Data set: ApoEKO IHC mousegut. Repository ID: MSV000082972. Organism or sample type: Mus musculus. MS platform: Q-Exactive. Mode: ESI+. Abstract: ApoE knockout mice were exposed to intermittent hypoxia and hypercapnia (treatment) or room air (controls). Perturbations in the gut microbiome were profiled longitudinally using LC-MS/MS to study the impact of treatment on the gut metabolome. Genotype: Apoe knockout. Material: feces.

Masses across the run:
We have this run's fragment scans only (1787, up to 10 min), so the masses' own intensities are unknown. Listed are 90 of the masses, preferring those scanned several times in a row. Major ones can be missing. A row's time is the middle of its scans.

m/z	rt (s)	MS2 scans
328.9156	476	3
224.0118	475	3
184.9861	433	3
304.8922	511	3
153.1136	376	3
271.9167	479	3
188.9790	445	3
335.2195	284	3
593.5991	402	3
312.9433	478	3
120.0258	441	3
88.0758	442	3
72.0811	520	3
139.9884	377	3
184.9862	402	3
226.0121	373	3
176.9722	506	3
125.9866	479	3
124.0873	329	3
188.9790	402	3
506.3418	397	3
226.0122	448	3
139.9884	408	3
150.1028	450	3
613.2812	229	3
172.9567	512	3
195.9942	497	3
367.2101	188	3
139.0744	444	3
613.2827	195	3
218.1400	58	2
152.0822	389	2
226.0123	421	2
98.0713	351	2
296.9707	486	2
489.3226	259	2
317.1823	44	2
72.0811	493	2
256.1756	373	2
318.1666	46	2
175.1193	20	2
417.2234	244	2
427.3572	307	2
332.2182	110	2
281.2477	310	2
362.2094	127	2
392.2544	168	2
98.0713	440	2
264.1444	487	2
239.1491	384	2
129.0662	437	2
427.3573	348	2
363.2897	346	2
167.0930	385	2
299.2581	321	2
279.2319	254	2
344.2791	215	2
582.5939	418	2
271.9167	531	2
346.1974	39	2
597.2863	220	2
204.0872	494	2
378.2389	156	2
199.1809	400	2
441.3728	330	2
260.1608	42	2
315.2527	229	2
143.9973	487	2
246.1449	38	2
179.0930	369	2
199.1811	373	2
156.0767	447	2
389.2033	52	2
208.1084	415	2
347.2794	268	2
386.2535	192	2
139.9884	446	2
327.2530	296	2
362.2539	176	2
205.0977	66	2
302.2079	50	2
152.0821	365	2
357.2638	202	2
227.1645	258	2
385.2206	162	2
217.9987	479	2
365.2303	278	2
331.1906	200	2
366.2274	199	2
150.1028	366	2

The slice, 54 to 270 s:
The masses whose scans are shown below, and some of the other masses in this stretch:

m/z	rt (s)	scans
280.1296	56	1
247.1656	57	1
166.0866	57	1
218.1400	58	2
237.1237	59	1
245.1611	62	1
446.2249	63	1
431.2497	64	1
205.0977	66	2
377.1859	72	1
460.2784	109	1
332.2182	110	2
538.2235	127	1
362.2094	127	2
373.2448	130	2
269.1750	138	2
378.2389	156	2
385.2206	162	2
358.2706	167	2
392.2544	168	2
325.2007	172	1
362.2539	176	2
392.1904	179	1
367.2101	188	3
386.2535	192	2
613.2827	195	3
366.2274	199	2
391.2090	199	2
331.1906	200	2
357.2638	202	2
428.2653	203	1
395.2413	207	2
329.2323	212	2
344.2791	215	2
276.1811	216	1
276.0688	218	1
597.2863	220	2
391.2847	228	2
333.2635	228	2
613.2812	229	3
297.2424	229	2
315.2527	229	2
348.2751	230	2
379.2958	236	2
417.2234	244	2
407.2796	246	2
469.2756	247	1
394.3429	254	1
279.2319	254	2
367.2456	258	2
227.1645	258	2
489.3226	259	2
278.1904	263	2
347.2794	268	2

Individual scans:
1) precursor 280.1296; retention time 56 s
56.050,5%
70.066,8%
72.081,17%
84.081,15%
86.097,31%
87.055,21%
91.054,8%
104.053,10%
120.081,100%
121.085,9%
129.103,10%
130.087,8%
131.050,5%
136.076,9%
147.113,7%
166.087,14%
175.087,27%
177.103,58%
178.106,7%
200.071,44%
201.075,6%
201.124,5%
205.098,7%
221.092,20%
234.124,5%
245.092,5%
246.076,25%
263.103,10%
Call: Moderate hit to asparaginyl-phenylalanine, O=C(N)CC(N)C(=O)NC(Cc1ccccc1)C(=O)O; C13H17N3O4 as [M+H]+. The formula is firmer than the structure. Class: Organic acids and derivatives > Carboxylic acids and derivatives.
Peak formulas, by exact mass:
- 70.066 C4H8N+
- 72.081 C4H10N+
- 84.081 C5H10N+ loss of C8H8N2O4
- 86.097 C5H12N+ loss of C8H6N2O4
- 87.055 C3H7N2O+ loss of C10H11NO3
- 91.054 C7H7+ loss of C6H11N3O4
- 120.081 C8H10N+ loss of C5H8N2O4
- 130.087 C6H12NO2+ loss of C7H6N2O2
- 131.050 C9H7O+ loss of C4H11N3O3
- 166.087 C9H12NO2+ loss of C4H6N2O2
- 175.087 C10H11N2O+ loss of C3H7NO3
- 177.103 C10H13N2O+ loss of C3H5NO3
- 200.071 C12H10NO2+
- 221.092 C11H13N2O3+ loss of C2H5NO
- 234.124 C12H16N3O2+ loss of CH2O2
- 245.092 C13H13N2O3+ loss of H2O + NH3
- 263.103 C13H15N2O4+ loss of NH3

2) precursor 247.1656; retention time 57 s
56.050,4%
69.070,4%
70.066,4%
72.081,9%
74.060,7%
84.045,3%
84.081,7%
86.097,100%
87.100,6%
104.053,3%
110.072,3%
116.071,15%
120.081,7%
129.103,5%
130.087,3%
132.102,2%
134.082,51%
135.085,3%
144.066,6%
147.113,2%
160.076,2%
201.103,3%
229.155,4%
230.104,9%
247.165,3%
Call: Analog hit: Leu-Glu | CC(C)CC(N)C(=O)NC(CCC(=O)O)C(=O)O | [M+H]+ | delta -13.9793 | +H2 -O. So [M+H]+ of C11H22N2O4. Probably a carbonyl reduced to CH2; the site is not known. The formula is firmer than the structure.
Peak formulas, by exact mass:
- 69.070 C5H9+ loss of C6H14N2O4
- 70.066 C4H8N+ loss of C7H15NO4
- 72.081 C4H10N+ loss of C7H13NO4
- 84.045 C4H6NO+ loss of C7H17NO3
- 84.081 C5H10N+ loss of C6H13NO4
- 86.097 C5H12N+ loss of C6H11NO4
- 116.071 C5H10NO2+ loss of C6H13NO2
- 129.103 C6H13N2O+ loss of C5H10O3
- 130.087 C6H12NO2+ loss of C5H11NO2
- 134.082 C5H12NO3+ loss of C6H11NO
- 147.113 C6H15N2O2+ loss of C5H8O2
- 229.155 C11H21N2O3+ loss of H2O
- 247.165 C11H23N2O4+ precursor

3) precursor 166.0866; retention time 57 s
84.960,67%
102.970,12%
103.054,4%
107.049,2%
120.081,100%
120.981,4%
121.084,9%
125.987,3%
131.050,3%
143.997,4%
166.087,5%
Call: C9H12NO2+; most likely C9H11NO2 as [M+H]+. No structure assigned.
Possible structures for C9H11NO2 [M+H]+ (probability):
- Phenylalanine, NC(Cc1ccccc1)C(=O)O: 42%
- other: 58%
Peak formulas, by exact mass:
- 120.081 C8H10N+ loss of CH2O2
- 166.087 C9H12NO2+ precursor

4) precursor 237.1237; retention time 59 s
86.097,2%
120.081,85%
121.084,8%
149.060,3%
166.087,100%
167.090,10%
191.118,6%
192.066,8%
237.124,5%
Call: C12H17N2O3+; most likely C12H16N2O3 as [M+H]+. No structure assigned. Class: Carboxylic acids and derivatives.
Possible structures for C12H16N2O3 [M+H]+ (probability):
- Ala-phe, CC(N)C(=O)NC(Cc1ccccc1)C(=O)O: 30%
- other: 70%
Peak formulas, by exact mass:
- 120.081 C8H10N+ loss of C4H7NO3
- 166.087 C9H12NO2+ loss of C3H5NO
- 191.118 C11H15N2O+ loss of CH2O2
- 192.066 C10H10NO3+ loss of C2H7N
- 237.124 C12H17N2O3+ precursor

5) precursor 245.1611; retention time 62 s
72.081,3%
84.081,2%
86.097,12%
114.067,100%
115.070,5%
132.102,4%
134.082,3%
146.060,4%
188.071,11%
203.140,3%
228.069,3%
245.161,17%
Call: C10H21N4O3+; most likely C10H20N4O3 as [M+H]+. No structure assigned. Class: Carboxylic acids and derivatives.
Possible structures for C10H20N4O3 [M+H]+ (probability):
- CCC(C)C(NC(=O)CN(C)C(=N)N)C(=O)O: 11%
- CC(C)CC(NC(=O)CN(C)C(=N)N)C(=O)O: 10%
- other: 79%
Peak formulas, by exact mass:
- 86.097 C5H12N+ loss of C5H9N3O3
- 114.067 C4H8N3O+ loss of C6H13NO2
- 132.102 C6H14NO2+ loss of C4H7N3O
- 245.161 C10H21N4O3+ precursor

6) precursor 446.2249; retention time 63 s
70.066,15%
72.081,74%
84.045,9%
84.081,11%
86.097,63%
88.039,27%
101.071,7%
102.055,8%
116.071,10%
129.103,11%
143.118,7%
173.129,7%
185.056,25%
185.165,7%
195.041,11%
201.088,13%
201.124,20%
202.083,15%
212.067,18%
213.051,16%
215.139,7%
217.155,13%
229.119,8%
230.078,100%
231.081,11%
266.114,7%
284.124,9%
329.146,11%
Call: C18H32N5O8+; most likely C18H31N5O8 as [M+H]+. No structure assigned. Class: Polypeptides.
Peak formulas, by exact mass:
- 70.066 C4H8N+
- 72.081 C4H10N+
- 84.045 C4H6NO+
- 84.081 C5H10N+
- 86.097 C5H12N+
- 88.039 C3H6NO2+
- 101.071 C4H9N2O+
- 102.055 C4H8NO2+
- 116.071 C5H10NO2+
- 129.103 C6H13N2O+
- 143.118 C7H15N2O+
- 173.129 C8H17N2O2+
- 185.056 C7H9N2O4+
- 185.165 C10H21N2O+
- 195.041 C8H7N2O4+
- 201.088 C8H13N2O4+
- 201.124 C9H17N2O3+
- 202.083 C7H12N3O4+
- 212.067 C8H10N3O4+
- 213.051 C8H9N2O5+
- 215.139 C10H19N2O3+
- 217.155 C10H21N2O3+
- 229.119 C10H17N2O4+
- 230.078 C8H12N3O5+
- 266.114 C12H16N3O4+ loss of C6H16N2O4
- 284.124 C12H18N3O5+ loss of C6H14N2O3
- 329.146 C13H21N4O6+ loss of C5H11NO2

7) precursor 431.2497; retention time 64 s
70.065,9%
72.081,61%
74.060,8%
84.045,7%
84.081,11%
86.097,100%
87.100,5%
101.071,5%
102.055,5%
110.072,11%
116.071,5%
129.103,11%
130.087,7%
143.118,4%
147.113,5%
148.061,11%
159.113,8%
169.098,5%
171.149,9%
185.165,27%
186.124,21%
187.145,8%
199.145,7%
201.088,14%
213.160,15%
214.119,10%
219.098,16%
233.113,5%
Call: C19H35N4O7+; most likely C19H34N4O7 as [M+H]+. No structure assigned. Class: Polypeptides.
Peak formulas, by exact mass:
- 70.065 C4H8N+
- 72.081 C4H10N+
- 74.060 C3H8NO+
- 84.045 C4H6NO+
- 84.081 C5H10N+
- 86.097 C5H12N+
- 101.071 C4H9N2O+
- 102.055 C4H8NO2+
- 110.072 C5H8N3+
- 116.071 C5H10NO2+
- 129.103 C6H13N2O+
- 130.087 C6H12NO2+
- 143.118 C7H15N2O+
- 147.113 C6H15N2O2+
- 148.061 C5H10NO4+
- 159.113 C7H15N2O2+
- 169.098 C8H13N2O2+
- 171.149 C9H19N2O+
- 185.165 C10H21N2O+
- 186.124 C8H16N3O2+
- 187.145 C9H19N2O2+
- 199.145 C10H19N2O2+
- 201.088 C8H13N2O4+
- 213.160 C11H21N2O2+
- 214.119 C9H16N3O3+
- 219.098 C8H15N2O5+
- 233.113 C9H17N2O5+ loss of C10H18N2O2

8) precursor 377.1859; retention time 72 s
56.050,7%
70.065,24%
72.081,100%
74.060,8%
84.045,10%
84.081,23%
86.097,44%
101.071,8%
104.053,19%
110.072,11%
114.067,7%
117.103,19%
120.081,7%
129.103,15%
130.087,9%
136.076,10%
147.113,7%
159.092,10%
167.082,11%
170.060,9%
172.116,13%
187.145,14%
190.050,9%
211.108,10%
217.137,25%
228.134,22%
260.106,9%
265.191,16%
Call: C15H29N4O5S+; most likely C15H28N4O5S as [M+H]+. No structure assigned.
Peak formulas, by exact mass:
- 56.050 C3H6N+
- 70.065 C4H8N+
- 72.081 C4H10N+
- 74.060 C3H8NO+
- 84.045 C4H6NO+
- 84.081 C5H10N+
- 86.097 C5H12N+
- 101.071 C4H9N2O+
- 104.053 C4H10NS+
- 110.072 C5H8N3+
- 114.067 C4H8N3O+
- 117.103 C5H13N2O+
- 120.081 C8H10N+
- 129.103 C6H13N2O+
- 130.087 C6H12NO2+
- 136.076 C8H10NO+
- 147.113 C6H15N2O2+
- 159.092 C10H11N2+
- 167.082 C8H11N2O2+
- 172.116 C9H18NS+
- 187.145 C9H19N2O2+ loss of C6H10N2O3S
- 190.050 C10H8NO3+
- 211.108 C10H15N2O3+ loss of C5H14N2O2S
- 217.137 C10H21N2OS+ loss of C5H8N2O4
- 228.134 C10H18N3O3+ loss of C5H11NO2S
- 260.106 C10H18N3O3S+ loss of C5H11NO2

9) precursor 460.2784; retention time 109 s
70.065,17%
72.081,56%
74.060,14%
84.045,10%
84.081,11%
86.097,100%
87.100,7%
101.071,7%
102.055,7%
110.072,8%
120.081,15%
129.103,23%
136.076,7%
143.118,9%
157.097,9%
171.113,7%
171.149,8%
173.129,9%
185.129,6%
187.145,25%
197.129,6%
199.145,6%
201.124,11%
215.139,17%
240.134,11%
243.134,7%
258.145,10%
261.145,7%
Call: C20H38N5O7+; most likely C20H37N5O7 as [M+H]+. No structure assigned. A better scan would help confirm this.
Peak formulas, by exact mass:
- 70.065 C4H8N+
- 72.081 C4H10N+
- 74.060 C3H8NO+
- 84.045 C4H6NO+
- 84.081 C5H10N+
- 86.097 C5H12N+
- 101.071 C4H9N2O+
- 102.055 C4H8NO2+
- 110.072 C5H8N3+
- 120.081 C8H10N+
- 129.103 C6H13N2O+
- 136.076 C8H10NO+
- 143.118 C7H15N2O+
- 157.097 C7H13N2O2+
- 171.113 C8H15N2O2+
- 171.149 C9H19N2O+
- 173.129 C8H17N2O2+
- 185.129 C9H17N2O2+
- 187.145 C9H19N2O2+
- 197.129 C10H17N2O2+
- 199.145 C10H19N2O2+
- 201.124 C9H17N2O3+
- 215.139 C10H19N2O3+
- 240.134 C11H18N3O3+
- 243.134 C11H19N2O4+
- 258.145 C11H20N3O4+
- 261.145 C11H21N2O5+ loss of C9H17N3O2

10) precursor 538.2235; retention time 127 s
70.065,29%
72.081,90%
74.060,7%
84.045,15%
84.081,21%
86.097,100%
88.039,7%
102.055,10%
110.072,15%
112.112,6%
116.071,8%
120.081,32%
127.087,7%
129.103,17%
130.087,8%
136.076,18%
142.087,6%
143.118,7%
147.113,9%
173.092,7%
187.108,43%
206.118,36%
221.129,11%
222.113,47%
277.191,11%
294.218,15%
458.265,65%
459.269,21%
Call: Ion formula probably C25H36N3O8S+.
Peak formulas, by exact mass:
- 70.065 C4H8N+
- 72.081 C4H10N+
- 74.060 C3H8NO+
- 84.045 C4H6NO+
- 84.081 C5H10N+
- 86.097 C5H12N+
- 88.039 C3H6NO2+
- 102.055 C4H8NO2+
- 110.072 C5H8N3+
- 112.112 C7H14N+
- 116.071 C5H10NO2+
- 120.081 C8H10N+
- 127.087 C6H11N2O+
- 129.103 C6H13N2O+
- 130.087 C6H12NO2+
- 136.076 C8H10NO+
- 142.087 C7H12NO2+
- 143.118 C7H15N2O+
- 147.113 C6H15N2O2+
- 173.092 C7H13N2O3+
- 187.108 C8H15N2O3+
- 206.118 C12H16NO2+
- 221.129 C12H17N2O2+
- 222.113 C12H16NO3+
- 277.191 C16H25N2O2+
- 294.218 C16H28N3O2+
- 458.265 C25H36N3O5+ loss of SO3

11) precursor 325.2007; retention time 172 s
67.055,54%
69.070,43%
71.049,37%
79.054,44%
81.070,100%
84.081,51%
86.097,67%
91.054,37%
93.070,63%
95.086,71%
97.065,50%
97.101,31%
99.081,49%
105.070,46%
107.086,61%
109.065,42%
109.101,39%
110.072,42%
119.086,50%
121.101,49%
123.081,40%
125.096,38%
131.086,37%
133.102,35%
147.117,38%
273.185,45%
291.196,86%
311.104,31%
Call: Fragments with one fitting formula: 147.117 C11H15+, 133.102 C10H13+, 131.086 C10H11+, 125.096 C8H13O+, 123.081 C8H11O+, 121.101 C9H13+, 119.086 C9H11+, 110.072 C5H8N3+, 109.101 C8H13+, 109.065 C7H9O+, 107.086 C8H11+, 105.070 C8H9+, 99.081 C6H11O+, 97.101 C7H13+, 97.065 C6H9O+, 95.086 C7H11+, 93.070 C7H9+, 91.054 C7H7+, 86.097 C5H12N+, 84.081 C5H10N+, 81.070 C6H9+, 79.054 C6H7+, 71.049 C4H7O+, 69.070 C5H9+, 67.055 C5H7+.

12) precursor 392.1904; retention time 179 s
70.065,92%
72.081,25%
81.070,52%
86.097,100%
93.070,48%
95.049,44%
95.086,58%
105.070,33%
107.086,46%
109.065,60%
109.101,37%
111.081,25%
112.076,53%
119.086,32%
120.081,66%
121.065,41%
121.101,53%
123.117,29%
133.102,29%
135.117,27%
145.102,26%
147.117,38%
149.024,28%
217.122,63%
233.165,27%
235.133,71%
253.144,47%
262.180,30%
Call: Fragments with one fitting formula: 147.117 C11H15+, 145.102 C11H13+, 135.117 C10H15+, 133.102 C10H13+, 123.117 C9H15+, 121.101 C9H13+, 121.065 C8H9O+, 120.081 C8H10N+, 119.086 C9H11+, 112.076 C6H10NO+, 111.081 C7H11O+, 109.101 C8H13+, 109.065 C7H9O+, 107.086 C8H11+, 105.070 C8H9+, 95.086 C7H11+, 95.049 C6H7O+, 93.070 C7H9+, 86.097 C5H12N+, 81.070 C6H9+, 72.081 C4H10N+, 70.065 C4H8N+. Candidate ion formulas, none certain: C17H30NO9+ 0.37.

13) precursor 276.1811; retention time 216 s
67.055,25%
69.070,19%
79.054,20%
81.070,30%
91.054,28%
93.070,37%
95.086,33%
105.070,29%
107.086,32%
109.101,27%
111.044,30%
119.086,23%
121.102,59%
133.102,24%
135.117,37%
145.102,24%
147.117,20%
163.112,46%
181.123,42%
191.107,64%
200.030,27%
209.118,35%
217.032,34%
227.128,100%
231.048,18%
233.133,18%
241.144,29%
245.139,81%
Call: Ion formula probably C13H26NO5+. A better scan would help confirm this.
Peak formulas, by exact mass:
- 67.055 C5H7+
- 69.070 C5H9+
- 79.054 C6H7+
- 81.070 C6H9+ loss of C7H17NO5
- 91.054 C7H7+
- 93.070 C7H9+
- 95.086 C7H11+ loss of C6H15NO5
- 105.070 C8H9+
- 107.086 C8H11+
- 109.101 C8H13+ loss of C5H13NO5
- 111.044 C6H7O2+
- 119.086 C9H11+
- 121.102 C9H13+
- 133.102 C10H13+
- 135.117 C10H15+
- 145.102 C11H13+
- 147.117 C11H15+
- 163.112 C11H15O+
- 181.123 C11H17O2+
- 191.107 C12H15O2+
- 209.118 C12H17O3+
- 227.128 C12H19O4+
- 241.144 C13H21O4+ loss of H2O + NH3
- 245.139 C12H21O5+ loss of CH5N

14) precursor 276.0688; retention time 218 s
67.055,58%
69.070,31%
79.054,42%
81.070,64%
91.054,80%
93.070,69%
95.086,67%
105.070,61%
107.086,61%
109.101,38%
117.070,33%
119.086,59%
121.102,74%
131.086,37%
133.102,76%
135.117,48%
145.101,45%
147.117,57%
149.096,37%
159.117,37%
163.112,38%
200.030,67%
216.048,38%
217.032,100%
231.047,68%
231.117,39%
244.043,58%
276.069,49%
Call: Ion formula probably C14H14NO3S+. A better scan would help confirm this.
Peak formulas, by exact mass:
- 67.055 C5H7+
- 69.070 C5H9+
- 79.054 C6H7+ loss of C8H7NO3S
- 81.070 C6H9+ loss of C8H5NO3S
- 91.054 C7H7+ loss of C7H7NO3S
- 93.070 C7H9+ loss of C7H5NO3S
- 105.070 C8H9+ loss of C6H5NO3S
- 107.086 C8H11+ loss of C6H3NO3S
- 117.070 C9H9+ loss of C5H5NO3S
- 119.086 C9H11+ loss of C5H3NO3S
- 131.086 C10H11+ loss of C4H3NO3S
- 145.101 C11H13+ loss of C3HNO3S
- 200.030 C12H8OS+•
- 216.048 C12H10NOS+ loss of C2H4O2
- 217.032 C12H9O2S+ loss of C2H5NO
- 231.047 C13H11O2S+ loss of CH3NO
- 244.043 C13H10NO2S+ loss of CH4O
- 276.069 C14H14NO3S+ precursor

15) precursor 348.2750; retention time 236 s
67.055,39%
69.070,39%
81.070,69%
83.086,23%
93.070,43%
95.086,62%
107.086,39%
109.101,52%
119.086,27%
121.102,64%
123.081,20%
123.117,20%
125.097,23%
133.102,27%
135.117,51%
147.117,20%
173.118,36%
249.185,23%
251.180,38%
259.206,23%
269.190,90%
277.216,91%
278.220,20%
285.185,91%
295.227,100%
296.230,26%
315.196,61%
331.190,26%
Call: Ion formula probably C18H38NO5+.
Peak formulas, by exact mass:
- 67.055 C5H7+
- 69.070 C5H9+
- 81.070 C6H9+
- 83.086 C6H11+
- 93.070 C7H9+
- 95.086 C7H11+
- 107.086 C8H11+
- 109.101 C8H13+
- 119.086 C9H11+
- 121.102 C9H13+
- 123.081 C8H11O+
- 123.117 C9H15+
- 125.097 C8H13O+
- 133.102 C10H13+
- 135.117 C10H15+
- 147.117 C11H15+
- 173.118 C9H17O3+ loss of C9H21NO2
- 249.185 C16H25O2+
- 259.206 C18H27O+
- 277.216 C18H29O2+
- 295.227 C18H31O3+ loss of 2 H2O + NH3

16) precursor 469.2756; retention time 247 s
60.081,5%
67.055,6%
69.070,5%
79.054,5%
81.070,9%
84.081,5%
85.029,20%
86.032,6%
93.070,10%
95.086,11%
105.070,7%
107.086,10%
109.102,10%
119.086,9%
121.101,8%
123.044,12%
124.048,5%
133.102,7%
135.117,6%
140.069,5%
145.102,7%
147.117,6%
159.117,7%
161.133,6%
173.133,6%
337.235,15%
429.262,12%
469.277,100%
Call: Fragments with one fitting formula: 173.133 C13H17+, 161.133 C12H17+, 159.117 C12H15+, 147.117 C11H15+, 145.102 C11H13+, 135.117 C10H15+, 133.102 C10H13+, 123.044 C7H7O2+, 121.101 C9H13+, 119.086 C9H11+, 109.102 C8H13+, 107.086 C8H11+, 105.070 C8H9+, 95.086 C7H11+, 93.070 C7H9+, 85.029 C4H5O2+, 84.081 C5H10N+, 81.070 C6H9+, 79.054 C6H7+, 69.070 C5H9+, 67.055 C5H7+, 60.081 C3H10N+.

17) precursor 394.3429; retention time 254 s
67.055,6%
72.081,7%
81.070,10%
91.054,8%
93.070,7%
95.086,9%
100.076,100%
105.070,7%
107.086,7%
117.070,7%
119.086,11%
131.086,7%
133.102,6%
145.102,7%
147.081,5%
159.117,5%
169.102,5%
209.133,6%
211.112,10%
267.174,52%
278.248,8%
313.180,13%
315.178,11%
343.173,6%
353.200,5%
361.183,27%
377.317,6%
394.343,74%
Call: C23H44N3O2+; most likely C23H43N3O2 as [M+H]+. No structure assigned.
Possible structures for C23H43N3O2 [M+H]+ (probability):
- CCCCCC=CCC=CCCCC(=O)NCCCCNCCCNC(C)=O (in silico): 14%
- other: 86%
Peak formulas, by exact mass:
- 67.055 C5H7+
- 72.081 C4H10N+
- 81.070 C6H9+
- 91.054 C7H7+
- 93.070 C7H9+
- 95.086 C7H11+
- 100.076 C5H10NO+
- 105.070 C8H9+
- 107.086 C8H11+
- 117.070 C9H9+
- 119.086 C9H11+
- 131.086 C10H11+
- 133.102 C10H13+
- 145.102 C11H13+
- 147.081 C10H11O+
- 159.117 C12H15+
- 169.102 C13H13+
- 209.133 C16H17+
- 211.112 C15H15O+
- 278.248 C18H32NO+ loss of C5H12N2O
- 377.317 C23H41N2O2+ loss of NH3
- 394.343 C23H44N3O2+ precursor

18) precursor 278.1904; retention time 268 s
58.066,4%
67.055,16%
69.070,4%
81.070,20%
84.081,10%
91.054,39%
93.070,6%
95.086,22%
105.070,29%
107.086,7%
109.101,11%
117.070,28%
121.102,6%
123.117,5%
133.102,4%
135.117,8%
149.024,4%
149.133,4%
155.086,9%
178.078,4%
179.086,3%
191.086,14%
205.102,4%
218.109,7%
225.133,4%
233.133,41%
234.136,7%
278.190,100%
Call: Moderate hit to Amitriptyline, CN(C)CCC=C1c2ccccc2CCc2ccccc21; C20H23N as [M+H]+. The formula is firmer than the structure. (Benzenoids / Dibenzocycloheptenes).
Peak formulas, by exact mass:
- 58.066 C3H8N+
- 84.081 C5H10N+ loss of C15H14
- 91.054 C7H7+ loss of C13H17N
- 105.070 C8H9+ loss of C12H15N
- 117.070 C9H9+ loss of C11H15N
- 155.086 C12H11+ loss of C8H13N
- 179.086 C14H11+ loss of C6H13N
- 191.086 C15H11+ loss of C5H13N
- 205.102 C16H13+ loss of C4H11N
- 218.109 C17H14+•
- 233.133 C18H17+ loss of C2H7N
- 278.190 C20H24N+ precursor

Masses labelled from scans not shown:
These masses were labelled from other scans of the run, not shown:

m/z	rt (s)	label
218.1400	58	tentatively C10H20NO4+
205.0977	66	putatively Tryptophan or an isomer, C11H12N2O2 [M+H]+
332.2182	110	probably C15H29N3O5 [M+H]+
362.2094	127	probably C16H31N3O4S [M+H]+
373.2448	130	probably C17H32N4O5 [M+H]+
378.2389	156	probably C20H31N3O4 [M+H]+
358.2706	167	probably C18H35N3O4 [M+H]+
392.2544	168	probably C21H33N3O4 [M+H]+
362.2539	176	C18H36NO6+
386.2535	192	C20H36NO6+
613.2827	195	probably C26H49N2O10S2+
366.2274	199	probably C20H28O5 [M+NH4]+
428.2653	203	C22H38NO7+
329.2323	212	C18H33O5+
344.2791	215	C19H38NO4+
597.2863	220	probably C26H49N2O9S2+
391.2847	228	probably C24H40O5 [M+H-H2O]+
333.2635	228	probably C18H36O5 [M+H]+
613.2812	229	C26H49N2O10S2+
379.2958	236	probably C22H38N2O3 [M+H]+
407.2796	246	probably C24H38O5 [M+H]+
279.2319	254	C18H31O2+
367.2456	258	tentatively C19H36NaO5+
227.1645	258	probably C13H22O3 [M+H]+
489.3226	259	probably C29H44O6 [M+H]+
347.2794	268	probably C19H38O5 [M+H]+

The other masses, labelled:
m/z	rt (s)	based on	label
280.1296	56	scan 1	tentatively asparaginyl-phenylalanine or an isomer, C13H17N3O4 [M+H]+
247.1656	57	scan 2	probably C11H22N2O4 [M+H]+
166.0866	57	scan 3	probably C9H11NO2 [M+H]+
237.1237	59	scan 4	probably C12H16N2O3 [M+H]+
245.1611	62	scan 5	probably C10H20N4O3 [M+H]+
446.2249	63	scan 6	probably C18H31N5O8 [M+H]+
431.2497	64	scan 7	probably C19H34N4O7 [M+H]+
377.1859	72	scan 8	probably C15H28N4O5S [M+H]+
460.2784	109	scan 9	probably C20H37N5O7 [M+H]+
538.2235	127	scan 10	tentatively C25H36N3O8S+
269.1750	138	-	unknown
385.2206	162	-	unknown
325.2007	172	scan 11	unknown
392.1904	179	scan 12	unknown
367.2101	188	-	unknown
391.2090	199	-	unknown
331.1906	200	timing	probably [M+H-H2O]+ of the molecule that gives 366.2274 (C20H28O5)
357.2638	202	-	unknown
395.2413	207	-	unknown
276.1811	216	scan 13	tentatively C13H26NO5+
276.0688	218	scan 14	tentatively C14H14NO3S+
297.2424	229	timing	probably [M+H-2H2O]+ of the molecule that gives 333.2635 (C18H36O5)
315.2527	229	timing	probably [M+H-H2O]+ of the molecule that gives 333.2635 (C18H36O5)
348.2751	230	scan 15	tentatively C18H38NO5+
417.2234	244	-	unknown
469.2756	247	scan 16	unknown
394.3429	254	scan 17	probably C23H43N3O2 [M+H]+
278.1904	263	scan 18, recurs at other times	tentatively Amitriptyline or an isomer, C20H23N [M+H]+ (perhaps background, or a peak's tail)

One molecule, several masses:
- At 199 s, 2 masses probably come from one molecule, C20H28O5: 366.2274 [M+NH4]+ and 331.1906 [M+H-H2O]+.
- At 228 s, 3 masses probably come from one molecule, C18H36O5: 333.2635 [M+H]+, 315.2527 [M+H-H2O]+ and 297.2424 [M+H-2H2O]+.